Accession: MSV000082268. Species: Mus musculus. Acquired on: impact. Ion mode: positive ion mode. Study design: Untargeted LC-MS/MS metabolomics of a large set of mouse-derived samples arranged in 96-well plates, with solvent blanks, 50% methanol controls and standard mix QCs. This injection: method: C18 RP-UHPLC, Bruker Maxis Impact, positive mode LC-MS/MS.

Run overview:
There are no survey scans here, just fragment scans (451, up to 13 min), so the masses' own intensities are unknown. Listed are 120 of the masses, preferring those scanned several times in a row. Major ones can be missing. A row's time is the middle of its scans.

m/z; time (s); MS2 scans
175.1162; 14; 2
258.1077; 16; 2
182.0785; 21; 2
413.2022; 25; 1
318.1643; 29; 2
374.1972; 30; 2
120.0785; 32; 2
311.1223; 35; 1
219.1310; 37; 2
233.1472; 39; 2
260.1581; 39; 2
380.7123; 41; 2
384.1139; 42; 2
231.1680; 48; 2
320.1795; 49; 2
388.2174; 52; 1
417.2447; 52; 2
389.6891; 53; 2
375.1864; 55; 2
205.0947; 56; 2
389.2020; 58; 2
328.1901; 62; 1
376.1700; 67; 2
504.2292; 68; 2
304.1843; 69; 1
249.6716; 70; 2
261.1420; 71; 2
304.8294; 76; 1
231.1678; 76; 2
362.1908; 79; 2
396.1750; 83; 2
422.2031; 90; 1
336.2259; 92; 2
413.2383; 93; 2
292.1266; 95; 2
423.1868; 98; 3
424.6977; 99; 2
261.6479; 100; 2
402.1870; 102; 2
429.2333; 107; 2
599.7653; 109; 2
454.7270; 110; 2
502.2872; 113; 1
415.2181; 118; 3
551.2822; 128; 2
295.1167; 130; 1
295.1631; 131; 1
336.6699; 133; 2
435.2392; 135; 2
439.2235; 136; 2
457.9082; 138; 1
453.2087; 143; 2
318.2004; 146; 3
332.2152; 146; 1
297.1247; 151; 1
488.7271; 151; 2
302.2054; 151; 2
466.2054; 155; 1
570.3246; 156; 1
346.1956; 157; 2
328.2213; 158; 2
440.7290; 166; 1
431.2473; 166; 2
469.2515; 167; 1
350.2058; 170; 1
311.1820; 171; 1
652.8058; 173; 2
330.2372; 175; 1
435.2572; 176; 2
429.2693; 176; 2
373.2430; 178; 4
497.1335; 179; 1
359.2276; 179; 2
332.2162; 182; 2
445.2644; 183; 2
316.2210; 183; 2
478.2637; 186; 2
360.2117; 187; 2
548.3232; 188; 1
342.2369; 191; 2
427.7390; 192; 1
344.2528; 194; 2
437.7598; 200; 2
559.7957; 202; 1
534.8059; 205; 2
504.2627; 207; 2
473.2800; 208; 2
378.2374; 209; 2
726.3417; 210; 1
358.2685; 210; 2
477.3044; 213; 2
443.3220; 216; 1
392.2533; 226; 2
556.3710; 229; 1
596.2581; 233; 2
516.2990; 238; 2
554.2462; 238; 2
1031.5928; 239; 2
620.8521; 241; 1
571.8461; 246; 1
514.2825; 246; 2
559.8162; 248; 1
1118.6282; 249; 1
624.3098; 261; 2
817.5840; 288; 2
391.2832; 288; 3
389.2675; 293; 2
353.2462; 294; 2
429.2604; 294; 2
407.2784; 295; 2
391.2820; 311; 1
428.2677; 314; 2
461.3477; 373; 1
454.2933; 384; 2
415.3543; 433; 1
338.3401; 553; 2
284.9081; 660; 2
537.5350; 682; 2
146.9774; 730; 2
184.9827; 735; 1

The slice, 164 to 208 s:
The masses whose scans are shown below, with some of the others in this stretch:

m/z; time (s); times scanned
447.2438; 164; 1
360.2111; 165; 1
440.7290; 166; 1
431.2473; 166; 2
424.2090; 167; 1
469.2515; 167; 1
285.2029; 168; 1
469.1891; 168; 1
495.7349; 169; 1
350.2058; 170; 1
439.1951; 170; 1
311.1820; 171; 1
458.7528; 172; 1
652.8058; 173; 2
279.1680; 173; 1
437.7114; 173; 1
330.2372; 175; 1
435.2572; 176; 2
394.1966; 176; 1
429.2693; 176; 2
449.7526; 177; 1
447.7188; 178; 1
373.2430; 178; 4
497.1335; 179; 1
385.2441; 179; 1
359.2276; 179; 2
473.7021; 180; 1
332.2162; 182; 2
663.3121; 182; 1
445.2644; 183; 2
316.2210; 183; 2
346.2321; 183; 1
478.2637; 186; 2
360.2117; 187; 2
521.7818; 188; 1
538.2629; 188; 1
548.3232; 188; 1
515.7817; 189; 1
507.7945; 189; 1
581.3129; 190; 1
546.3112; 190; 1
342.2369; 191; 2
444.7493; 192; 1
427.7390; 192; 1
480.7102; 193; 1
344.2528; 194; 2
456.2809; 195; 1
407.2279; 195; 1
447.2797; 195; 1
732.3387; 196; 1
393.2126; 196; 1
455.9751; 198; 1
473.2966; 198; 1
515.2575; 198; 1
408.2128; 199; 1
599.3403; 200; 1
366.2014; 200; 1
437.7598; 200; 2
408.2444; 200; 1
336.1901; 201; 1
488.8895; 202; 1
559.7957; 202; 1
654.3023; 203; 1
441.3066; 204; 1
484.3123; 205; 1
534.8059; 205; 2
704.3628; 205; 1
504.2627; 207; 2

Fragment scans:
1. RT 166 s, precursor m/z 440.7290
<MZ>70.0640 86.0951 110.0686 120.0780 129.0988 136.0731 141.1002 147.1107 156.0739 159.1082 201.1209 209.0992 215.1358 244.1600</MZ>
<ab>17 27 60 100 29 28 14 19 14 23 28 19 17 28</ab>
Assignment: Small ions: 86.0951 C5H12N+, 70.0640 C4H8N+. Commonly read as 86.0951 (leucine or isoleucine immonium), 70.0640 (proline immonium), though other structures fit. No confident formula. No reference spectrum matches.

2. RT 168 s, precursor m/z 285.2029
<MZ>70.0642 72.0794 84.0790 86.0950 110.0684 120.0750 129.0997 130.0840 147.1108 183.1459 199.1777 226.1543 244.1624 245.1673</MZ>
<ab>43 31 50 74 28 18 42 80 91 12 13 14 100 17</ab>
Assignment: Small ions: 86.0950 C5H12N+, 84.0790 C5H10N+, 72.0794 C4H10N+, 70.0642 C4H8N+. Commonly read as 86.0950 (leucine or isoleucine immonium), 84.0790 (lysine or pipecolate immonium), 70.0642 (proline immonium), though other structures fit. No confident formula. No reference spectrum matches.

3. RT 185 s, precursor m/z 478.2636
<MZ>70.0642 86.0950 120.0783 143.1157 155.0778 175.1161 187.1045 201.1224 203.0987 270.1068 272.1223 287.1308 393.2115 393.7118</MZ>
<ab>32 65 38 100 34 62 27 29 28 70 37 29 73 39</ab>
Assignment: C23H36N5O6+; most likely C23H35N5O6 as [M+H]+. No structure assigned. This scan alone may not settle the call.
Possible structures for C23H35N5O6 [M+H]+ (probability):
CC(C)CC(NC(=O)C(CCC(N)=O)NC(=O)C(C)NC(=O)C(N)Cc1ccccc1)C(=O)O (in silico), p=0.10
other, p=0.90
Fragment ions:
70.0642 C4H8N+
86.0950 C5H12N+
143.1157 C7H15N2O+
175.1161 C6H15N4O2+
270.1068 C11H16N3O5+
272.1223 C11H18N3O5+
287.1308 C11H19N4O5+
393.2115 C19H29N4O5+ loss of C4H7NO

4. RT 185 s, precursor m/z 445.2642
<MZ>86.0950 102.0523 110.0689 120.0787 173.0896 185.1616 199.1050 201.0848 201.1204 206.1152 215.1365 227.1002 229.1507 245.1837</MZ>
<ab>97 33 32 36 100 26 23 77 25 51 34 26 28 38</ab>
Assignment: C20H37N4O7+; most likely C20H36N4O7 as [M+H]+. No structure assigned.
Fragment ions:
86.0950 C5H12N+
110.0689 C5H8N3+
173.0896 C7H13N2O3+
185.1616 C10H21N2O+
199.1050 C9H15N2O3+
201.0848 C8H13N2O4+
206.1152 C12H16NO2+
215.1365 C10H19N2O3+
227.1002 C10H15N2O4+
229.1507 C11H21N2O3+
245.1837 C12H25N2O3+

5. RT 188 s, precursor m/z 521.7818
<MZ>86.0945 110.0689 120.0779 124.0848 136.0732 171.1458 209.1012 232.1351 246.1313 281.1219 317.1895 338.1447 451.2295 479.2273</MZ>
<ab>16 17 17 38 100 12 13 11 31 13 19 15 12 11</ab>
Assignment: Small ions: 86.0945 C5H12N+. Commonly read as 86.0945 (leucine or isoleucine immonium), though other structures fit. No confident formula. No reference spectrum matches.

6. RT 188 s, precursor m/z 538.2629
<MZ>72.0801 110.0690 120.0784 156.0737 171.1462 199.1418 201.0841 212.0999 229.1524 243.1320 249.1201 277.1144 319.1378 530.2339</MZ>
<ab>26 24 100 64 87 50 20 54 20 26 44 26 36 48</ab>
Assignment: Small ions: 72.0801 C4H10N+. No confident formula. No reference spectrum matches.

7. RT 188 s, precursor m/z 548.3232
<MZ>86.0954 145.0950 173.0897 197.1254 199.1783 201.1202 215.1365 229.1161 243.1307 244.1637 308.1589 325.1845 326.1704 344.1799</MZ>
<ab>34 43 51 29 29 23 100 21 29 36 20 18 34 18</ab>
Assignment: Tentative composition C24H46N5O9+. This ion alone may not settle the call.
Fragment ions:
86.0954 C5H12N+
145.0950 C6H13N2O2+
173.0897 C7H13N2O3+
199.1783 C11H23N2O+
215.1365 C10H19N2O3+
229.1161 C10H17N2O4+
243.1307 C11H19N2O4+
244.1637 C11H22N3O3+
326.1704 C15H24N3O5+
344.1799 C15H26N3O6+

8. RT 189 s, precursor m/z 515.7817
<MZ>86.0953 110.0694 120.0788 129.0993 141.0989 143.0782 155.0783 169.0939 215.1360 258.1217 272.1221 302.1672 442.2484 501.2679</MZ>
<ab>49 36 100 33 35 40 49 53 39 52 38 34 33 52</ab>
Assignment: Small ions: 86.0953 C5H12N+. Commonly read as 86.0953 (leucine or isoleucine immonium), though other structures fit. No confident formula. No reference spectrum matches.

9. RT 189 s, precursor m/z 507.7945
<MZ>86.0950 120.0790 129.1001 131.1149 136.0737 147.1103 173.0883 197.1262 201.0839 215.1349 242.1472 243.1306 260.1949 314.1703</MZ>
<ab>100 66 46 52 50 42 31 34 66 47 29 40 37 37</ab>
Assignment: Small ions: 147.1103 C6H15N2O2+, 86.0950 C5H12N+. Commonly read as 86.0950 (leucine or isoleucine immonium), though other structures fit. No confident formula. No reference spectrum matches.

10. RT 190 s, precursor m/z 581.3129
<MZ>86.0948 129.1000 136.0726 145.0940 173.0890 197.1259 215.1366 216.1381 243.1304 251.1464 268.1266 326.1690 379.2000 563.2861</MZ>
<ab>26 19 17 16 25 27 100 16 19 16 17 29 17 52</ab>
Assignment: Small ions: 86.0948 C5H12N+. Commonly read as 86.0948 (leucine or isoleucine immonium), though other structures fit. No confident formula. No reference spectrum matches.

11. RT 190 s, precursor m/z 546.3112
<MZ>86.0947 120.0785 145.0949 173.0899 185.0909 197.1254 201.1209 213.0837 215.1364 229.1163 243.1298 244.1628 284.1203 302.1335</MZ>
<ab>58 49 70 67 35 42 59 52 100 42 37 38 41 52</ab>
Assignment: Tentative composition C24H44N5O9+. This spectrum alone may not be enough to confirm it.
Fragment ions:
86.0947 C5H12N+
145.0949 C6H13N2O2+
173.0899 C7H13N2O3+
185.0909 C8H13N2O3+
215.1364 C10H19N2O3+
229.1163 C10H17N2O4+
244.1628 C11H22N3O3+
302.1335 C12H20N3O6+

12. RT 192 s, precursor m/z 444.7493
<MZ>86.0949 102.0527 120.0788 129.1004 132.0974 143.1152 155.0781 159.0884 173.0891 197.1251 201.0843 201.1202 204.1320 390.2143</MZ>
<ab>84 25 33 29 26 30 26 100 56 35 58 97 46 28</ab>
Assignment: Small ions: 102.0527 C4H8NO2+, 86.0949 C5H12N+. Commonly read as 86.0949 (leucine or isoleucine immonium), though other structures fit. No confident formula. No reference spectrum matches.

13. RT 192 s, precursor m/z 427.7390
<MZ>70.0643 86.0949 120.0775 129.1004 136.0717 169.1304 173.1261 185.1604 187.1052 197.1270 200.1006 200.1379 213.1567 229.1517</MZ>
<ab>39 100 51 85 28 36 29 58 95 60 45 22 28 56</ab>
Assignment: Small ions: 86.0949 C5H12N+, 70.0643 C4H8N+. Commonly read as 86.0949 (leucine or isoleucine immonium), 70.0643 (proline immonium), though other structures fit. No confident formula. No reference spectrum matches.

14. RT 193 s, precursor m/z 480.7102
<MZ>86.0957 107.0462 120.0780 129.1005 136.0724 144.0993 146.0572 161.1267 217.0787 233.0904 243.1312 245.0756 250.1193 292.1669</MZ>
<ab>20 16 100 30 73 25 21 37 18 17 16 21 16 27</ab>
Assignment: Small ions: 86.0957 C5H12N+. Commonly read as 86.0957 (leucine or isoleucine immonium), though other structures fit. No confident formula. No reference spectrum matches.

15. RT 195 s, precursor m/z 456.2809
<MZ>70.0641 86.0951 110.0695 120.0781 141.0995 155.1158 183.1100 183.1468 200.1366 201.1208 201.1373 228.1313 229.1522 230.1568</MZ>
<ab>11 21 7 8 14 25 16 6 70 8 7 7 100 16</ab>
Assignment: C21H38N5O6+; most likely C21H37N5O6 as [M+H]+. No structure assigned.
Fragment ions:
70.0641 C4H8N+
86.0951 C5H12N+
110.0695 C5H8N3+
155.1158 C8H15N2O+
183.1468 C10H19N2O+
200.1366 C9H18N3O2+
228.1313 C10H18N3O3+
229.1522 C11H21N2O3+

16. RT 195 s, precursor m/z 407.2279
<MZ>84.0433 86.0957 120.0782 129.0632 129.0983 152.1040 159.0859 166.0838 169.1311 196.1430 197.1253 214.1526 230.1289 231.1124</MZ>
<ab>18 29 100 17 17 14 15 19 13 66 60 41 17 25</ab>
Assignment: Tentatively Gln-Leu-Phe, CC(C)CC(NC(=O)C(N)CCC(N)=O)C(=O)NC(Cc1ccccc1)C(=O)O or a related isomer (C20H30N4O5, [M+H]+). Likely class: Polypeptides.
Possible structures for C20H30N4O5 [M+H]+ (probability):
Gln-Leu-Phe, CC(C)CC(NC(=O)C(N)CCC(N)=O)C(=O)NC(Cc1ccccc1)C(=O)O, p=0.23
Gln-Ile-Phe, CCC(C)C(NC(=O)C(N)CCC(N)=O)C(=O)NC(Cc1ccccc1)C(=O)O, p=0.11
other, p=0.66
Fragment ions:
84.0433 C4H6NO+
86.0957 C5H12N+
129.0632 C5H9N2O2+
159.0859 C5H11N4O2+
166.0838 C9H12NO2+
169.1311 C9H17N2O+
196.1430 C10H18N3O+
197.1253 C10H17N2O2+
214.1526 C10H20N3O2+
231.1124 C13H15N2O2+

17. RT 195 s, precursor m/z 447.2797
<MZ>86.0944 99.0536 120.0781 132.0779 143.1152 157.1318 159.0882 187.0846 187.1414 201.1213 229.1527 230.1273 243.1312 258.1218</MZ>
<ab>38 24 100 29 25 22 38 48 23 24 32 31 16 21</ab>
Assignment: Small ions: 86.0944 C5H12N+. Commonly read as 86.0944 (leucine or isoleucine immonium), though other structures fit. No confident formula. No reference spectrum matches.

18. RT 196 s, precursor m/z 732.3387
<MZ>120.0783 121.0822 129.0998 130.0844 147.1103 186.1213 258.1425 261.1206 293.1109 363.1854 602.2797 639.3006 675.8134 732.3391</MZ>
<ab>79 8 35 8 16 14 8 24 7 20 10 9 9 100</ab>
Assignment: Small ions: 147.1103 C6H15N2O2+. Tentative formulas, best first: C30H50N7O14+, score 0.16. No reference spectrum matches.

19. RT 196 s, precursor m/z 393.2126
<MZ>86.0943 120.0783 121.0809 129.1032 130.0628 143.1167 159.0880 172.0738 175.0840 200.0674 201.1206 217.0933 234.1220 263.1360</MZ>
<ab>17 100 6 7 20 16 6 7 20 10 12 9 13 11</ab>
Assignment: C19H29N4O5+; most likely C19H28N4O5 as [M+H]+. No structure assigned.
Fragment ions:
86.0943 C5H12N+
130.0628 C9H8N+
143.1167 C7H15N2O+
172.0738 C11H10NO+
175.0840 C10H11N2O+
217.0933 C12H13N2O2+
234.1220 C12H16N3O2+
263.1360 C14H19N2O3+

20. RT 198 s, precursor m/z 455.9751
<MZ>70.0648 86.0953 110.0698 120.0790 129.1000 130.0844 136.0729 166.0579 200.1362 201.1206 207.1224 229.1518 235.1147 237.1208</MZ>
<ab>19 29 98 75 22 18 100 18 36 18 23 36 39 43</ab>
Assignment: Small ions: 86.0953 C5H12N+, 70.0648 C4H8N+. Commonly read as 86.0953 (leucine or isoleucine immonium), 70.0648 (proline immonium), though other structures fit. No confident formula. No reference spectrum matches.

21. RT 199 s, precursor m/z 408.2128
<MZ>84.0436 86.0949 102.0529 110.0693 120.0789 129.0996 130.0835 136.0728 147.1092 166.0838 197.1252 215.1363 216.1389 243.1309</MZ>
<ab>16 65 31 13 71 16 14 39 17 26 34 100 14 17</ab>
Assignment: Tentatively Glu-Leu-Phe, CC(C)CC(NC(=O)C(N)CCC(=O)O)C(=O)NC(Cc1ccccc1)C(=O)O or a related isomer (C20H29N3O6, [M+H]+). Likely class: Polypeptides.
Fragment ions:
84.0436 C4H6NO+
86.0949 C5H12N+
102.0529 C4H8NO2+
110.0693 C5H8N3+
130.0835 C6H12NO2+
166.0838 C9H12NO2+
197.1252 C10H17N2O2+
215.1363 C10H19N2O3+
243.1309 C11H19N2O4+

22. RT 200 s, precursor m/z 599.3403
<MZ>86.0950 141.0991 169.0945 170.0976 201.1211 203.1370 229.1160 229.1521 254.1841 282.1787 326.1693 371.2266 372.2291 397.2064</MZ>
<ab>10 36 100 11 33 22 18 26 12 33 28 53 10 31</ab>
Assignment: C27H47N6O9+; most likely C27H46N6O9 as [M+H]+. No structure assigned. Likely class: Polypeptides.
Fragment ions:
86.0950 C5H12N+
169.0945 C8H13N2O2+
203.1370 C9H19N2O3+
229.1521 C11H21N2O3+
254.1841 C13H24N3O2+
282.1787 C14H24N3O3+
397.2064 C18H29N4O6+

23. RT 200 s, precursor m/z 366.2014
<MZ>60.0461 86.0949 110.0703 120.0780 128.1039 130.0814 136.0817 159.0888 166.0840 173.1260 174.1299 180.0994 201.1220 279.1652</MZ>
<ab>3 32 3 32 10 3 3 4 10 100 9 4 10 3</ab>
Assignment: Tentatively Ser-Leu-Phe, CC(C)CC(NC(=O)C(N)CO)C(=O)NC(Cc1ccccc1)C(=O)O or a related isomer (C18H27N3O5, [M+H]+). Likely class: Polypeptides.
Possible structures for C18H27N3O5 [M+H]+ (probability):
Ser-Leu-Phe, CC(C)CC(NC(=O)C(N)CO)C(=O)NC(Cc1ccccc1)C(=O)O, p=0.26
Ser-Ile-Phe, CCC(C)C(NC(=O)C(N)CO)C(=O)NC(Cc1ccccc1)C(=O)O, p=0.07
other, p=0.67
Fragment ions:
86.0949 C5H12N+
166.0840 C9H12NO2+
173.1260 C8H17N2O2+

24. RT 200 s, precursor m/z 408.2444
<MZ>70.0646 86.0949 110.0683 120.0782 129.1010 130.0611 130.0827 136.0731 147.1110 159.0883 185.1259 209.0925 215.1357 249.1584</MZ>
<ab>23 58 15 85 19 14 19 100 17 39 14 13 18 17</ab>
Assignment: Tentative composition C21H34N3O5+.
Fragment ions:
70.0646 C4H8N+
86.0949 C5H12N+
147.1110 C6H15N2O2+
185.1259 C9H17N2O2+
215.1357 C10H19N2O3+
249.1584 C14H21N2O2+

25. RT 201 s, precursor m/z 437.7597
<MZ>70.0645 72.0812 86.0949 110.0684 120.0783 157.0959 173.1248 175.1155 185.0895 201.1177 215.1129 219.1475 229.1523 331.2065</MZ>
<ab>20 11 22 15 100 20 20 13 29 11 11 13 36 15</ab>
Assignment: Small ions: 86.0949 C5H12N+, 72.0812 C4H10N+, 70.0645 C4H8N+. Commonly read as 86.0949 (leucine or isoleucine immonium), 70.0645 (proline immonium), though other structures fit. No confident formula. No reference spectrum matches.

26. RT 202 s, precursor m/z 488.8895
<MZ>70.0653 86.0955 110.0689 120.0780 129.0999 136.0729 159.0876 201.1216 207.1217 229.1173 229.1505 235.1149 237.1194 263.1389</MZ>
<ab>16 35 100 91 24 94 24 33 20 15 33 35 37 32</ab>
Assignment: Small ions: 86.0955 C5H12N+, 70.0653 C4H8N+. Commonly read as 86.0955 (leucine or isoleucine immonium), 70.0653 (proline immonium), though other structures fit. No confident formula. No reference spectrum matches.

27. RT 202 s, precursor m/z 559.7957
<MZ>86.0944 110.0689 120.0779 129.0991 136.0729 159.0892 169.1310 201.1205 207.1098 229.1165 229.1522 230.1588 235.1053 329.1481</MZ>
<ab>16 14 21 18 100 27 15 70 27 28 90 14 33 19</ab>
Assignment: Small ions: 86.0944 C5H12N+. Commonly read as 86.0944 (leucine or isoleucine immonium), though other structures fit. No confident formula. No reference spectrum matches.

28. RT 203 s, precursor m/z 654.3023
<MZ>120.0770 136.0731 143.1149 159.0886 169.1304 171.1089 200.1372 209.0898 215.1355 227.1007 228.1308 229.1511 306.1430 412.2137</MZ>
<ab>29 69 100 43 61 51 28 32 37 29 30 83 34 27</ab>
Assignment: No confident formula. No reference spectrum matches.

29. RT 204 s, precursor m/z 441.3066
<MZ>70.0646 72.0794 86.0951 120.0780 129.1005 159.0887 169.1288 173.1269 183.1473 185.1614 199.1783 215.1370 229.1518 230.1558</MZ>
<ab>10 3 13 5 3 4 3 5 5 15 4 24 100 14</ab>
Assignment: C22H41N4O5+; most likely C22H40N4O5 as [M+H]+. No structure assigned.
Fragment ions:
70.0646 C4H8N+
86.0951 C5H12N+
173.1269 C8H17N2O2+
183.1473 C10H19N2O+
185.1614 C10H21N2O+
199.1783 C11H23N2O+
215.1370 C10H19N2O3+
229.1518 C11H21N2O3+

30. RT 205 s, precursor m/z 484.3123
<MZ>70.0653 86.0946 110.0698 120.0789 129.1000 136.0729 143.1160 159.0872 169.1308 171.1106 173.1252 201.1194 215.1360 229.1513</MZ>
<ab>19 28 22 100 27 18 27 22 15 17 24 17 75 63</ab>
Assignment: C23H42N5O6+; most likely C23H41N5O6 as [M+H]+. No structure assigned. Likely class: Polypeptides. This scan alone may not settle the call.
Fragment ions:
70.0653 C4H8N+
86.0946 C5H12N+
110.0698 C5H8N3+
143.1160 C7H15N2O+
159.0872 C5H11N4O2+
171.1106 C8H15N2O2+
215.1360 C10H19N2O3+

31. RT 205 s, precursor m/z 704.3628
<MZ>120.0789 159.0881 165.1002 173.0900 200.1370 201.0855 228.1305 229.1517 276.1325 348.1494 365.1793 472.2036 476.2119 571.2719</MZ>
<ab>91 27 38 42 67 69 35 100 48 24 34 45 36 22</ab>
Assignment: C33H50N7O10+; most likely C33H49N7O10 as [M+H]+. No structure assigned.
Fragment ions:
165.1002 C9H13N2O+
173.0900 C7H13N2O3+
200.1370 C9H18N3O2+
229.1517 C11H21N2O3+
276.1325 C14H18N3O3+
476.2119 C22H30N5O7+

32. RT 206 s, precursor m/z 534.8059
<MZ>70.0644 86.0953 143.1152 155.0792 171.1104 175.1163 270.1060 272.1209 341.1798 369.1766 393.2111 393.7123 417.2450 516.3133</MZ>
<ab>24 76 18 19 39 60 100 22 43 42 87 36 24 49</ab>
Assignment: Small ions: 86.0953 C5H12N+, 70.0644 C4H8N+. Commonly read as 86.0953 (leucine or isoleucine immonium), 70.0644 (proline immonium), though other structures fit. No confident formula. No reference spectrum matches.

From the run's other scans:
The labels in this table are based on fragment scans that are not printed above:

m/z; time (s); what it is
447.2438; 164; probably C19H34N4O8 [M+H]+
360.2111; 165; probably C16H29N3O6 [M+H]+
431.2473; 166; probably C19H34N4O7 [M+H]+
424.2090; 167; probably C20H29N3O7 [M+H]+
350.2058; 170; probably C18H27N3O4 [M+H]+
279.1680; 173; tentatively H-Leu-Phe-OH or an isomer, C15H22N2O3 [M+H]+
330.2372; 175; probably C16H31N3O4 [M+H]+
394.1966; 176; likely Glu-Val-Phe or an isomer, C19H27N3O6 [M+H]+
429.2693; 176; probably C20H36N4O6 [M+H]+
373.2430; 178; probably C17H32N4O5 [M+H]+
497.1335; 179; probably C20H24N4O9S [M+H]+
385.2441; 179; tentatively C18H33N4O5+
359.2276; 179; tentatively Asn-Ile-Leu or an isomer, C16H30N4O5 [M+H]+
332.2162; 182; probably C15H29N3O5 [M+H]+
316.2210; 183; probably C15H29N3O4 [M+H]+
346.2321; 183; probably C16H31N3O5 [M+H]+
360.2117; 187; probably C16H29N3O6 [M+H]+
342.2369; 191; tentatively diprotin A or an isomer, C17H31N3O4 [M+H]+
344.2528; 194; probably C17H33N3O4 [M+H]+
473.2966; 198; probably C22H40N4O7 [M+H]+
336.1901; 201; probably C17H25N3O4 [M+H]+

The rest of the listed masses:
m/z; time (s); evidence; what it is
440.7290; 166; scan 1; unknown
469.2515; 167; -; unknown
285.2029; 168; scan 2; unknown
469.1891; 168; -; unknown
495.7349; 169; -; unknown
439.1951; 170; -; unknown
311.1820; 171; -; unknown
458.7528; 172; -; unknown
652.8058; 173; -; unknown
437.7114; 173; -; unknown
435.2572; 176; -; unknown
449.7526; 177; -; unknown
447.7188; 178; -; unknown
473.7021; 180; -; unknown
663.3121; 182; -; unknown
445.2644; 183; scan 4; probably C20H36N4O7 [M+H]+
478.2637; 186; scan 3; probably C23H35N5O6 [M+H]+
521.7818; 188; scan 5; unknown
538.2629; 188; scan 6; unknown
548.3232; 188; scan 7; tentatively C24H46N5O9+
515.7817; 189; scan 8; unknown
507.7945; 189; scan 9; unknown
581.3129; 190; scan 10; unknown
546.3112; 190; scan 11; tentatively C24H44N5O9+
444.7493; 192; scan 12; unknown
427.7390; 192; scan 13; unknown
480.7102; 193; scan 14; unknown
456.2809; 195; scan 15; probably C21H37N5O6 [M+H]+
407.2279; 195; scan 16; tentatively Gln-Leu-Phe or an isomer, C20H30N4O5 [M+H]+
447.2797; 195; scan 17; unknown
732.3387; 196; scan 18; unknown
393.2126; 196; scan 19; probably C19H28N4O5 [M+H]+
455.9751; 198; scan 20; unknown
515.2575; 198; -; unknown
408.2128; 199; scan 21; tentatively Glu-Leu-Phe or an isomer, C20H29N3O6 [M+H]+
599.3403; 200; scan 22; probably C27H46N6O9 [M+H]+
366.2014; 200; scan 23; tentatively Ser-Leu-Phe or an isomer, C18H27N3O5 [M+H]+
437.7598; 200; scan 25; unknown
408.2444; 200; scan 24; tentatively C21H34N3O5+
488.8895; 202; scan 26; unknown
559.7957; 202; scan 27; unknown
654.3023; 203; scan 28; unknown
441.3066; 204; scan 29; probably C22H40N4O5 [M+H]+
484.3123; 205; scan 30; probably C23H41N5O6 [M+H]+
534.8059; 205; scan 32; unknown
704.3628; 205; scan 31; probably C33H49N7O10 [M+H]+
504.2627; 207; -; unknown